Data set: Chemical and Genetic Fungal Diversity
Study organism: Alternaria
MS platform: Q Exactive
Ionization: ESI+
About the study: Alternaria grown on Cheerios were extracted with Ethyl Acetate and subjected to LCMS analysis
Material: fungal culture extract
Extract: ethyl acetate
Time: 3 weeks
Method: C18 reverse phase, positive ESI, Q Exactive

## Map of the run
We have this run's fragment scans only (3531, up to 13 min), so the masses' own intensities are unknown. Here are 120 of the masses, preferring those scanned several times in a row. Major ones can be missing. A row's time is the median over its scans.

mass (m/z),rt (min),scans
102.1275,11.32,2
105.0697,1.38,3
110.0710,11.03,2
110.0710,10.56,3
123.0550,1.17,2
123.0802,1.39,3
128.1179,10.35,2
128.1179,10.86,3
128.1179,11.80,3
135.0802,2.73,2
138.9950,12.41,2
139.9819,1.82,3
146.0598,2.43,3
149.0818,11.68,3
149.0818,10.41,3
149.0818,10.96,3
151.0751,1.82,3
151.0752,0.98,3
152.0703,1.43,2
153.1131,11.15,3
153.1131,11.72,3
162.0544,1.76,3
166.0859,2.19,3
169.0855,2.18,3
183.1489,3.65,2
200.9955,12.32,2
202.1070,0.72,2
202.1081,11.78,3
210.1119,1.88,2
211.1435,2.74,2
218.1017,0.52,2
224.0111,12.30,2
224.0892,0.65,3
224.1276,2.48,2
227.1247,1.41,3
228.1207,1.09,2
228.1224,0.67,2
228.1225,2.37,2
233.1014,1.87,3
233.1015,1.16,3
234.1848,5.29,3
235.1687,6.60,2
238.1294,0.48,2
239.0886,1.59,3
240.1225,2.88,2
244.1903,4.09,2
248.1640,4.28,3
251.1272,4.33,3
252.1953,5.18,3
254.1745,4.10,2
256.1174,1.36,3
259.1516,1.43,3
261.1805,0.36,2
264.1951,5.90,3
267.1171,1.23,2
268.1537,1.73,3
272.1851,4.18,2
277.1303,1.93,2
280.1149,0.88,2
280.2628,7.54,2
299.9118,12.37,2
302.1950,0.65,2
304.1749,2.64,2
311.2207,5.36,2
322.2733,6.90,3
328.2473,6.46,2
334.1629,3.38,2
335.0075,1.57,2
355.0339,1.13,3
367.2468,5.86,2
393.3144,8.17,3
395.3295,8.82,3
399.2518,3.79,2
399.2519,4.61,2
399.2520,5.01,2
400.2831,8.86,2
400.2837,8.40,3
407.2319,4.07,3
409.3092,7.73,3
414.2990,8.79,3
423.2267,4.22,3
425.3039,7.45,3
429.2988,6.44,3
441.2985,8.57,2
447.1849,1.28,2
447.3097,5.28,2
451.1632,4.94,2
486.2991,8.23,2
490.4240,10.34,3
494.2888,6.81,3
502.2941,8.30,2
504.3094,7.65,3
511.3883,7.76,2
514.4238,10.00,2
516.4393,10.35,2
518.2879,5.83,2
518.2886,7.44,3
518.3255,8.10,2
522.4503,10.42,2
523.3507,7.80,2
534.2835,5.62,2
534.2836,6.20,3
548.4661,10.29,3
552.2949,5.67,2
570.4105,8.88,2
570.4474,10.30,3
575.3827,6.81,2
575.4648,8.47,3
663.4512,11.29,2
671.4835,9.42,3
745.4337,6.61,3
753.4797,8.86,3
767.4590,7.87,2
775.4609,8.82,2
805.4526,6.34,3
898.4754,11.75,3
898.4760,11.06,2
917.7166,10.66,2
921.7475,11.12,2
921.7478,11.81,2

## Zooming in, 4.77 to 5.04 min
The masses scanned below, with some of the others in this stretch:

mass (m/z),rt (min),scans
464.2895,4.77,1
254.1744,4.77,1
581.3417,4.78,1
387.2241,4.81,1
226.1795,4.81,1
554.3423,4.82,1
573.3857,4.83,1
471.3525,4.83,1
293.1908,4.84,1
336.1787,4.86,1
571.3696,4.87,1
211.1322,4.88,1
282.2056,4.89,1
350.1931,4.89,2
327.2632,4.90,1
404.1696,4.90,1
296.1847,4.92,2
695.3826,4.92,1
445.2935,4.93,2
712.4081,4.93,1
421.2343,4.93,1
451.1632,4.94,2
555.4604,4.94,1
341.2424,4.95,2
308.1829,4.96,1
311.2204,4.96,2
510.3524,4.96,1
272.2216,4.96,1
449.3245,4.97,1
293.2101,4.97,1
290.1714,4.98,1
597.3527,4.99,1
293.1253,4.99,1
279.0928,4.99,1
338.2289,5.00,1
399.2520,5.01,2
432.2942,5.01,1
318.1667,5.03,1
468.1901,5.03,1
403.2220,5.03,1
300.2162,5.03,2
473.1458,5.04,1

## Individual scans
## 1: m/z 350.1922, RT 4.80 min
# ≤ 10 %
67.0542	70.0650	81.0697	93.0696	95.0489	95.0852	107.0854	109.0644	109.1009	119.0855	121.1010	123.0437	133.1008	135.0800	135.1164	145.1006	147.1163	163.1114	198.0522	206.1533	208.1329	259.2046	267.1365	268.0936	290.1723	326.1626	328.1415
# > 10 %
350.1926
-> Ion formula probably C17H29NNaO5+. This ion alone may not settle the call. Estimated probability 0.78.
Assigned peaks:
- 67.0542 C5H7+
- 70.0650 C4H8N+
- 81.0697 C6H9+
- 93.0696 C7H9+
- 95.0489 C6H7O+
- 95.0852 C7H11+
- 107.0854 C8H11+
- 109.0644 C7H9O+
- 109.1009 C8H13+
- 119.0855 C9H11+
- 121.1010 C9H13+
- 123.0437 C7H7O2+
- 133.1008 C10H13+
- 135.0800 C9H11O+
- 135.1164 C10H15+
- 145.1006 C11H13+
- 147.1163 C11H15+
- 163.1114 C11H15O+ (C6H14NNaO4 lost)
- 198.0522 C9H10O5+•
- 206.1533 C13H20NO+ (C4H9NaO4 lost)
- 208.1329 C12H18NO2+ (C5H11NaO3 lost)
- 290.1723 C15H25NNaO3+ (C2H4O2 lost)
- 350.1926 precursor

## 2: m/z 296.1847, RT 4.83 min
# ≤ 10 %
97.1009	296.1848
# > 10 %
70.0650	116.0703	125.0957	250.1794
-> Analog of 3-hydroxyundecanoyl proline (CCCCCCCCC(O)CC(=O)N1CCCC1C(=O)O); mass difference -4.0313, -H4. (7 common, 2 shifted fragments) So [M+H]+ of C16H25NO4. Treat the relationship as a lead only.
Assigned peaks:
- 70.0650 C4H8N+
- 97.1009 C7H13+ (C9H13NO4 lost)
- 116.0703 C5H10NO2+ (C11H16O2 lost)
- 250.1794 C15H24NO2+ (CH2O2 lost)
- 296.1848 precursor

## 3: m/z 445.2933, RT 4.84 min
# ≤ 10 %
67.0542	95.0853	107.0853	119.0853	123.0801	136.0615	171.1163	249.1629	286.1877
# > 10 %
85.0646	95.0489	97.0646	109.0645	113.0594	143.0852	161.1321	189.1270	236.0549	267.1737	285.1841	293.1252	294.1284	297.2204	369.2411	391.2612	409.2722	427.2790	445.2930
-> Ion formula probably C27H41O5+. Estimated probability 0.87.
Candidates for C27H40O5 [M+H]+, with the chance of each:
- Diosbulbisin b, CC1C2(CCC(C)(O)CO2)OC2CC3C4CCC5=CC(=O)CCC5(C)C4CCC3(C)C21O (14%)
- Diosbulbisin c, CC1C2(CCC(C)(CO)O2)OC2CC3C4CCC5=CC(=O)CCC5(C)C4CCC3(C)C21O (10%)
- none of these (76%)
Assigned peaks:
- 67.0542 C5H7+
- 85.0646 C5H9O+
- 95.0489 C6H7O+
- 95.0853 C7H11+
- 97.0646 C6H9O+
- 107.0853 C8H11+
- 109.0645 C7H9O+
- 113.0594 C6H9O2+
- 119.0853 C9H11+
- 123.0801 C8H11O+
- 143.0852 C11H11+
- 161.1321 C12H17+
- 171.1163 C13H15+
- 189.1270 C13H17O+
- 267.1737 C19H23O+ (C8H18O4 lost)
- 285.1841 C19H25O2+ (C8H16O3 lost)
- 297.2204 C21H29O+ (C6H12O4 lost)
- 369.2411 C24H33O3+ (C3H8O2 lost)
- 391.2612 C27H35O2+ (3 H2O lost)
- 409.2722 C27H37O3+ (2 H2O lost)
- 445.2930 precursor

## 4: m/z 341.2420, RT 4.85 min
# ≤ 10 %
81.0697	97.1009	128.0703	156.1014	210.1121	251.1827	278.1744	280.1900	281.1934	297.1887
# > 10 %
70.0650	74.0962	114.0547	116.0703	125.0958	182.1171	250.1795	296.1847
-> Ion formula probably C18H33N2O4+. A better scan would help confirm this. Estimated probability 0.68.
Assigned peaks:
- 70.0650 C4H8N+
- 74.0962 C4H12N+
- 81.0697 C6H9+
- 97.1009 C7H13+
- 114.0547 C5H8NO2+
- 116.0703 C5H10NO2+
- 125.0958 C8H13O+
- 128.0703 C6H10NO2+
- 156.1014 C8H14NO2+ (C10H19NO2 lost)
- 182.1171 C10H16NO2+ (C8H17NO2 lost)
- 210.1121 C11H16NO3+ (C7H17NO lost)
- 250.1795 C15H24NO2+ (C3H9NO2 lost)
- 278.1744 C16H24NO3+
- 280.1900 C16H26NO3+ (C2H7NO lost)
- 296.1847 C16H26NO4+ (C2H7N lost)

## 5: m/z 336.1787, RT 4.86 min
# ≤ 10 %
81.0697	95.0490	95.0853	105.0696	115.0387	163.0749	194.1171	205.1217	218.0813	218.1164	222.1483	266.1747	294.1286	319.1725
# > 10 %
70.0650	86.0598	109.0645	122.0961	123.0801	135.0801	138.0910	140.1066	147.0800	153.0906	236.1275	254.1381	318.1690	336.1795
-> C18H26NO5+; most likely C18H25NO5 as [M+H]+. No structure assigned. Estimated probability 0.94.
Assigned peaks:
- 70.0650 C4H8N+
- 81.0697 C6H9+
- 86.0598 C4H8NO+
- 95.0490 C6H7O+
- 95.0853 C7H11+
- 105.0696 C8H9+
- 109.0645 C7H9O+
- 115.0387 C5H7O3+
- 122.0961 C8H12N+
- 123.0801 C8H11O+
- 135.0801 C9H11O+
- 138.0910 C8H12NO+ (C10H14O4 lost)
- 140.1066 C8H14NO+ (C10H12O4 lost)
- 147.0800 C10H11O+ (C8H15NO4 lost)
- 153.0906 C9H13O2+ (C9H13NO3 lost)
- 163.0749 C10H11O2+ (C8H15NO3 lost)
- 194.1171 C11H16NO2+ (C7H10O3 lost)
- 205.1217 C13H17O2+ (C5H9NO3 lost)
- 218.0813 C12H12NO3+ (C6H14O2 lost)
- 218.1164 C13H16NO2+ (C5H10O3 lost)
- 222.1483 C13H20NO2+ (C5H6O3 lost)
- 236.1275 C13H18NO3+ (C5H8O2 lost)
- 254.1381 C13H20NO4+ (C5H6O lost)
- 266.1747 C15H24NO3+ (C3H2O2 lost)
- 318.1690 C18H24NO4+ (H2O lost)
- 336.1795 precursor

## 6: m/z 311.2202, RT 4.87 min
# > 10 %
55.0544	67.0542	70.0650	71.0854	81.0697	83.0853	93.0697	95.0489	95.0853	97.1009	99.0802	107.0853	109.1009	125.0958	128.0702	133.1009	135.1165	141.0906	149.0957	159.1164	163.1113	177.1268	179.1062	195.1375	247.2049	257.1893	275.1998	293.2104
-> The ion is best explained as C18H31O4+.
Assigned peaks:
- 55.0544 C4H7+
- 67.0542 C5H7+
- 71.0854 C5H11+
- 81.0697 C6H9+
- 83.0853 C6H11+
- 93.0697 C7H9+
- 95.0489 C6H7O+
- 95.0853 C7H11+
- 97.1009 C7H13+
- 99.0802 C6H11O+
- 107.0853 C8H11+
- 109.1009 C8H13+
- 125.0958 C8H13O+ (C10H18O3 lost)
- 133.1009 C10H13+ (C8H18O4 lost)
- 135.1165 C10H15+ (C8H16O4 lost)
- 141.0906 C8H13O2+ (C10H18O2 lost)
- 149.0957 C10H13O+ (C8H18O3 lost)
- 159.1164 C12H15+
- 163.1113 C11H15O+ (C7H16O3 lost)
- 177.1268 C12H17O+ (C6H14O3 lost)
- 179.1062 C11H15O2+ (C7H16O2 lost)
- 195.1375 C12H19O2+ (C6H12O2 lost)
- 247.2049 C17H27O+ (CH2O2 + H2O lost)
- 257.1893 C18H25O+ (3 H2O lost)
- 275.1998 C18H27O2+ (2 H2O lost)
- 293.2104 C18H29O3+ (H2O lost)

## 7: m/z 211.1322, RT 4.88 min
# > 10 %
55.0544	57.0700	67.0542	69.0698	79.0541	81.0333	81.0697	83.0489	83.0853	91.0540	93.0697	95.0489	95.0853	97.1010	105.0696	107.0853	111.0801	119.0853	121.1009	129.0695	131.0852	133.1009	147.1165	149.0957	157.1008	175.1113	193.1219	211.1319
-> Composition C12H19O3+; not identified further. Estimated probability 1.00.
Assigned peaks:
- 55.0544 C4H7+ (C8H12O3 lost)
- 57.0700 C4H9+ (C8H10O3 lost)
- 67.0542 C5H7+ (C7H12O3 lost)
- 69.0698 C5H9+ (C7H10O3 lost)
- 79.0541 C6H7+ (C6H12O3 lost)
- 81.0333 C5H5O+ (C7H14O2 lost)
- 81.0697 C6H9+ (C6H10O3 lost)
- 83.0489 C5H7O+ (C7H12O2 lost)
- 83.0853 C6H11+ (C6H8O3 lost)
- 91.0540 C7H7+ (C5H12O3 lost)
- 93.0697 C7H9+ (C5H10O3 lost)
- 95.0489 C6H7O+ (C6H12O2 lost)
- 95.0853 C7H11+ (C5H8O3 lost)
- 97.1010 C7H13+ (C5H6O3 lost)
- 105.0696 C8H9+ (C4H10O3 lost)
- 107.0853 C8H11+ (C4H8O3 lost)
- 111.0801 C7H11O+ (C5H8O2 lost)
- 119.0853 C9H11+ (C3H8O3 lost)
- 121.1009 C9H13+ (C3H6O3 lost)
- 129.0695 C10H9+
- 131.0852 C10H11+
- 133.1009 C10H13+ (C2H6O3 lost)
- 147.1165 C11H15+ (CH2O2 + H2O lost)
- 149.0957 C10H13O+ (C2H6O2 lost)
- 157.1008 C12H13+ (3 H2O lost)
- 175.1113 C12H15O+ (2 H2O lost)
- 193.1219 C12H17O2+ (H2O lost)
- 211.1319 precursor

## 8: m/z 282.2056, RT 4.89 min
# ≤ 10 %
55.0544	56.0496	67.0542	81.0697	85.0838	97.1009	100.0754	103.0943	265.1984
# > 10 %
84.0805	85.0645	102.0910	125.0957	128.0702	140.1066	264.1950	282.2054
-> Composition C16H28NO3+; not identified further. Estimated probability 1.00. Likely class: Pyrrolidines.
Assigned peaks:
- 55.0544 C4H7+
- 56.0496 C3H6N+
- 67.0542 C5H7+
- 81.0697 C6H9+
- 84.0805 C5H10N+ (C11H18O3 lost)
- 85.0645 C5H9O+ (C11H19NO2 lost)
- 97.1009 C7H13+ (C9H15NO3 lost)
- 100.0754 C5H10NO+ (C11H18O2 lost)
- 102.0910 C5H12NO+ (C11H16O2 lost)
- 125.0957 C8H13O+ (C8H15NO2 lost)
- 128.0702 C6H10NO2+ (C10H18O lost)
- 140.1066 C8H14NO+ (C8H14O2 lost)
- 264.1950 C16H26NO2+ (H2O lost)
- 282.2054 precursor

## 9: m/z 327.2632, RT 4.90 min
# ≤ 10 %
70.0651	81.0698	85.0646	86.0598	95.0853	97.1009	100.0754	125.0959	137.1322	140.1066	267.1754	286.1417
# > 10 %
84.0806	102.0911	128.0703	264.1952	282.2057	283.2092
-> Ion formula probably C18H35N2O3+. Estimated probability 0.70.
Assigned peaks:
- 70.0651 C4H8N+
- 81.0698 C6H9+
- 84.0806 C5H10N+
- 85.0646 C5H9O+
- 86.0598 C4H8NO+
- 95.0853 C7H11+
- 97.1009 C7H13+
- 100.0754 C5H10NO+
- 102.0911 C5H12NO+
- 125.0959 C8H13O+
- 128.0703 C6H10NO2+ (C12H25NO lost)
- 137.1322 C10H17+ (C8H18N2O3 lost)
- 140.1066 C8H14NO+ (C10H21NO2 lost)
- 264.1952 C16H26NO2+
- 282.2057 C16H28NO3+ (C2H7N lost)

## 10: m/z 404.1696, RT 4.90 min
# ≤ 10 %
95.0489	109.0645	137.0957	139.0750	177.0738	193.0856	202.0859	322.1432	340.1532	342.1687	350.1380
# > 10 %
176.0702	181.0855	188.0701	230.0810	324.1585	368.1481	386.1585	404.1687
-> C21H26NO7+; most likely C21H25NO7 as [M+H]+. No structure assigned. Estimated probability 0.96.
Assigned peaks:
- 95.0489 C6H7O+
- 109.0645 C7H9O+
- 137.0957 C9H13O+
- 139.0750 C8H11O2+
- 176.0702 C10H10NO2+
- 181.0855 C10H13O3+
- 188.0701 C11H10NO2+
- 193.0856 C11H13O3+
- 202.0859 C12H12NO2+
- 230.0810 C13H12NO3+ (C8H14O4 lost)
- 322.1432 C20H20NO3+
- 324.1585 C20H22NO3+ (CH4O4 lost)
- 340.1532 C20H22NO4+ (CH2O2 + H2O lost)
- 342.1687 C20H24NO4+ (CH2O3 lost)
- 350.1380 C21H20NO4+ (3 H2O lost)
- 368.1481 C21H22NO5+ (2 H2O lost)
- 386.1585 C21H24NO6+ (H2O lost)
- 404.1687 precursor

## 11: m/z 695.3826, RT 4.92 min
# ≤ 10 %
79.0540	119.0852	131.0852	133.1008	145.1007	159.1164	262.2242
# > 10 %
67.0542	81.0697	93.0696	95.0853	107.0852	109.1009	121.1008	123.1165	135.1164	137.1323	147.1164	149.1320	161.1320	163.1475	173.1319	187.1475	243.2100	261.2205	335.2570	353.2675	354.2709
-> Ion formula probably C33H59O15+. Estimated probability 0.55.
Assigned peaks:
- 67.0542 C5H7+
- 79.0540 C6H7+
- 81.0697 C6H9+
- 93.0696 C7H9+
- 95.0853 C7H11+
- 107.0852 C8H11+
- 109.1009 C8H13+
- 119.0852 C9H11+
- 121.1008 C9H13+
- 123.1165 C9H15+
- 131.0852 C10H11+
- 133.1008 C10H13+
- 135.1164 C10H15+
- 137.1323 C10H17+
- 145.1007 C11H13+
- 147.1164 C11H15+
- 149.1320 C11H17+
- 159.1164 C12H15+
- 161.1320 C12H17+
- 163.1475 C12H19+
- 173.1319 C13H17+
- 187.1475 C14H19+
- 243.2100 C18H27+
- 261.2205 C18H29O+
- 335.2570 C21H35O3+
- 353.2675 C21H37O4+

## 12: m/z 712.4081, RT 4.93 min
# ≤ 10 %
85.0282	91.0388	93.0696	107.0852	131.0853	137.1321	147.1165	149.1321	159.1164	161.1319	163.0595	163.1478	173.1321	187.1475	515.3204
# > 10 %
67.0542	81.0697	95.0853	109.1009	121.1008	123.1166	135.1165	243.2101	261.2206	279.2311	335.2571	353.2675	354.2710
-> C33H62NO15+; most likely C33H58O15 as [M+NH4]+. No structure assigned. Estimated probability 0.92.
Assigned peaks:
- 67.0542 C5H7+
- 81.0697 C6H9+
- 85.0282 C4H5O2+
- 91.0388 C3H7O3+
- 93.0696 C7H9+
- 95.0853 C7H11+
- 107.0852 C8H11+
- 109.1009 C8H13+
- 121.1008 C9H13+
- 123.1166 C9H15+
- 131.0853 C10H11+
- 135.1165 C10H15+
- 137.1321 C10H17+
- 147.1165 C11H15+
- 149.1321 C11H17+
- 159.1164 C12H15+
- 161.1319 C12H17+
- 163.0595 C6H11O5+
- 163.1478 C12H19+
- 173.1321 C13H17+
- 187.1475 C14H19+
- 243.2101 C18H27+
- 261.2206 C18H29O+
- 279.2311 C18H31O2+
- 335.2571 C21H35O3+
- 353.2675 C21H37O4+
- 515.3204 C27H47O9+ (C6H15NO6 lost)

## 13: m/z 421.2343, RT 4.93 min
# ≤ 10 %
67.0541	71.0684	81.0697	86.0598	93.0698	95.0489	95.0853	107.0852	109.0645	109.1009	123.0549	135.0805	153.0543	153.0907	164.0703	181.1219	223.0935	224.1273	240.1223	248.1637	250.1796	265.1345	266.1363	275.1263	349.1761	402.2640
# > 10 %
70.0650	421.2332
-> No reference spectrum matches. Formula: undetermined. Small ions: 153.0907 C9H13O2+, 153.0543 C8H9O3+, 135.0805 C9H11O+, 123.0549 C6H7N2O+, 109.1009 C8H13+, 109.0645 C7H9O+, 107.0852 C8H11+, 95.0853 C7H11+, 95.0489 C6H7O+, 86.0598 C4H8NO+, 81.0697 C6H9+, 70.0650 C4H8N+.

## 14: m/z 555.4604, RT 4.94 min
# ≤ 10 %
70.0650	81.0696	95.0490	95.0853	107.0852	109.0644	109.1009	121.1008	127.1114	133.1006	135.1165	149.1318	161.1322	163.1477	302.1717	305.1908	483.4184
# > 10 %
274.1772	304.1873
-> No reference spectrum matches. Ranked ion formulas (unconfirmed): C33H63O6+ 0.84. Top candidate: [M+H]+ of C33H62O6. Assuming C33H63O6+: assigned product ions: 483.4184 C33H55O2+, 163.1477 C12H19+, 161.1322 C12H17+, 149.1318 C11H17+, 135.1165 C10H15+, 133.1006 C10H13+, 127.1114 C8H15O+, 121.1008 C9H13+, 109.1009 C8H13+, 109.0644 C7H9O+, 107.0852 C8H11+, 95.0853 C7H11+, 95.0490 C6H7O+, 81.0696 C6H9+.

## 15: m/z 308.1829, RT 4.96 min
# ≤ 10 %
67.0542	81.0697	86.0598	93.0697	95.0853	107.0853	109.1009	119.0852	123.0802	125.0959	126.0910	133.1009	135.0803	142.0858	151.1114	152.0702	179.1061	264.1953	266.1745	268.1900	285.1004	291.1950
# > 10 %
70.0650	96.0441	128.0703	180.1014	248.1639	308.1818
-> C15H27NNaO4+; most likely C15H27NO4 as [M+Na]+. No structure assigned. Estimated probability 0.86. Likely class: Carboxylic acids and derivatives. This ion alone may not settle the call.
Assigned peaks:
- 67.0542 C5H7+
- 70.0650 C4H8N+
- 81.0697 C6H9+
- 86.0598 C4H8NO+
- 93.0697 C7H9+
- 95.0853 C7H11+
- 96.0441 C5H6NO+
- 107.0853 C8H11+
- 109.1009 C8H13+ (C7H14NNaO4 lost)
- 119.0852 C9H11+
- 123.0802 C8H11O+ (C7H16NNaO3 lost)
- 125.0959 C8H13O+ (C7H14NNaO3 lost)
- 126.0910 C7H12NO+ (C8H15NaO3 lost)
- 128.0703 C6H10NO2+ (C9H17NaO2 lost)
- 133.1009 C10H13+
- 135.0803 C9H11O+
- 142.0858 C7H12NO2+ (C8H15NaO2 lost)
- 151.1114 C10H15O+ (C5H12NNaO3 lost)
- 152.0702 C8H10NO2+
- 179.1061 C11H15O2+
- 180.1014 C10H14NO2+
- 248.1639 C15H22NO2+
- 266.1745 C15H24NO3+
- 268.1900 C15H26NO3+ (HNaO lost)
- 308.1818 precursor

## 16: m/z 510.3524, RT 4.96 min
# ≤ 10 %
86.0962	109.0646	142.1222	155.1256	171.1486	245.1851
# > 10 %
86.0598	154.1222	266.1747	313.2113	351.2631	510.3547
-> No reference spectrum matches. Ranked ion formulas (unconfirmed): C27H48N3O6+ 0.57. Top candidate: [M+H]+ of C27H47N3O6. Assuming C27H48N3O6+: peaks explained: 351.2631 C20H35N2O3+, 313.2113 C16H29N2O4+, 266.1747 C15H24NO3+, 245.1851 C12H25N2O3+, 171.1486 C9H19N2O+, 154.1222 C9H16NO+, 142.1222 C8H16NO+, 109.0646 C7H9O+, 86.0962 C5H12N+, 86.0598 C4H8NO+.

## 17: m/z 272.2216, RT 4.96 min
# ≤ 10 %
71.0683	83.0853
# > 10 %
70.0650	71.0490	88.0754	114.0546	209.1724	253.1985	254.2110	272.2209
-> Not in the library, but it fragments like 3-hydroxyundecanoyl 2-aminopentanoic acid (CCCCCCCCC(O)CC(=O)NC(CCC)C(=O)O) offset by -30.0106 = -CH2O. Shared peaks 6, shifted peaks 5. That gives C15H29NO3 ([M+H]+). Treat the relationship as a lead only.
Assigned peaks:
- 70.0650 C4H8N+
- 71.0490 C4H7O+
- 83.0853 C6H11+ (C9H19NO3 lost)
- 88.0754 C4H10NO+ (C11H20O2 lost)
- 114.0546 C5H8NO2+ (C10H22O lost)
- 254.2110 C15H28NO2+ (H2O lost)
- 272.2209 precursor

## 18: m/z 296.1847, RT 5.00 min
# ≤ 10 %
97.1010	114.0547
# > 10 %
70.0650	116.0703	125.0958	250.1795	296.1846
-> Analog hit: 3-hydroxyundecanoyl proline | CCCCCCCCC(O)CC(=O)N1CCCC1C(=O)O | [M+H]+ | delta -4.0313 | -H4. (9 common, 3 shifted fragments) Formula C16H25NO4, [M+H]+. Likely change: four fewer hydrogens (two more double bonds or rings). The scaffold is a hypothesis.
Assigned peaks:
- 70.0650 C4H8N+
- 97.1010 C7H13+ (C9H13NO4 lost)
- 114.0547 C5H8NO2+ (C11H18O2 lost)
- 116.0703 C5H10NO2+ (C11H16O2 lost)
- 250.1795 C15H24NO2+ (CH2O2 lost)
- 296.1846 precursor

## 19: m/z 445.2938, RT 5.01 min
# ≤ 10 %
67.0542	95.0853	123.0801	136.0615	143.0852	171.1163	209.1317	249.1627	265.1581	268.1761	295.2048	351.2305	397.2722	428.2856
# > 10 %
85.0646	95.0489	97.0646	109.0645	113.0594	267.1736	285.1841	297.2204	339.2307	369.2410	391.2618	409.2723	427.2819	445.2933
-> Composition C27H41O5+; not identified further. Estimated probability 1.00.
Assigned peaks:
- 67.0542 C5H7+
- 85.0646 C5H9O+
- 95.0489 C6H7O+
- 95.0853 C7H11+
- 97.0646 C6H9O+
- 109.0645 C7H9O+
- 113.0594 C6H9O2+
- 123.0801 C8H11O+
- 143.0852 C11H11+
- 171.1163 C13H15+
- 209.1317 C16H17+
- 267.1736 C19H23O+ (C8H18O4 lost)
- 285.1841 C19H25O2+ (C8H16O3 lost)
- 295.2048 C21H27O+ (C6H14O4 lost)
- 297.2204 C21H29O+ (C6H12O4 lost)
- 339.2307 C23H31O2+ (C4H10O3 lost)
- 351.2305 C24H31O2+
- 369.2410 C24H33O3+ (C3H8O2 lost)
- 391.2618 C27H35O2+ (3 H2O lost)
- 397.2722 C26H37O3+ (CH4O2 lost)
- 409.2723 C27H37O3+ (2 H2O lost)
- 427.2819 C27H39O4+ (H2O lost)
- 445.2933 precursor

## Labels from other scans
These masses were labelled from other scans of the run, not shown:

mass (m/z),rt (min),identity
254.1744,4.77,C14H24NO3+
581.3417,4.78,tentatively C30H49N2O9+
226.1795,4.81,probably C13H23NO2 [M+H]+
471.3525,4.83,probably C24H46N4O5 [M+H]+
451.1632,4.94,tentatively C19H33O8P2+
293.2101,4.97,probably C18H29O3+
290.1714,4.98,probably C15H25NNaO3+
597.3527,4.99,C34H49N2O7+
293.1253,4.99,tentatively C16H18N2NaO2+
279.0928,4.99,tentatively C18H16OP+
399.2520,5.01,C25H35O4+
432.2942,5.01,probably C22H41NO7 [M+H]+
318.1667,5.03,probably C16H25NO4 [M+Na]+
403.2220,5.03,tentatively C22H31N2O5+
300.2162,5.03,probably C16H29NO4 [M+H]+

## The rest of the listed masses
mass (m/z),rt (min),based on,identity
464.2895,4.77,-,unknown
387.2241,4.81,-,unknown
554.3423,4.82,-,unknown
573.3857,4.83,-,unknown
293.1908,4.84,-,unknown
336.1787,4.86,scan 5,probably C18H25NO5 [M+H]+
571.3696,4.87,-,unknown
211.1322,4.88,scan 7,C12H19O3+
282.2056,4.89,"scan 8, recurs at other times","C16H28NO3+ (perhaps background, or a peak's tail)"
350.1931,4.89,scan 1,tentatively C17H29NNaO5+
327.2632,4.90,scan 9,tentatively C18H35N2O3+
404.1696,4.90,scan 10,probably C21H25NO7 [M+H]+
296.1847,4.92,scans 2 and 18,probably C16H25NO4 [M+H]+
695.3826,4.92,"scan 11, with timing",probably [M+H]+ of the molecule that gives 712.4081 (C33H58O15)
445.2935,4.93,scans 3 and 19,tentatively C27H41O5+
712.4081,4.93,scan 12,probably C33H58O15 [M+NH4]+
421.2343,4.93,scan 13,unknown
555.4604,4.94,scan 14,unknown
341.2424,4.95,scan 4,tentatively C18H33N2O4+
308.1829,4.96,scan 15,probably C15H27NO4 [M+Na]+
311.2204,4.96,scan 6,C18H31O4+
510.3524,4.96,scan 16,unknown
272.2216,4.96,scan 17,probably C15H29NO3 [M+H]+
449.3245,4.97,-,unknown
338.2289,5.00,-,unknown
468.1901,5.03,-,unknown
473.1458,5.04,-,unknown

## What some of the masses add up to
- At 4.93 min, 2 masses probably come from one molecule, C33H58O15: 712.4081 [M+NH4]+ and 695.3826 [M+H]+.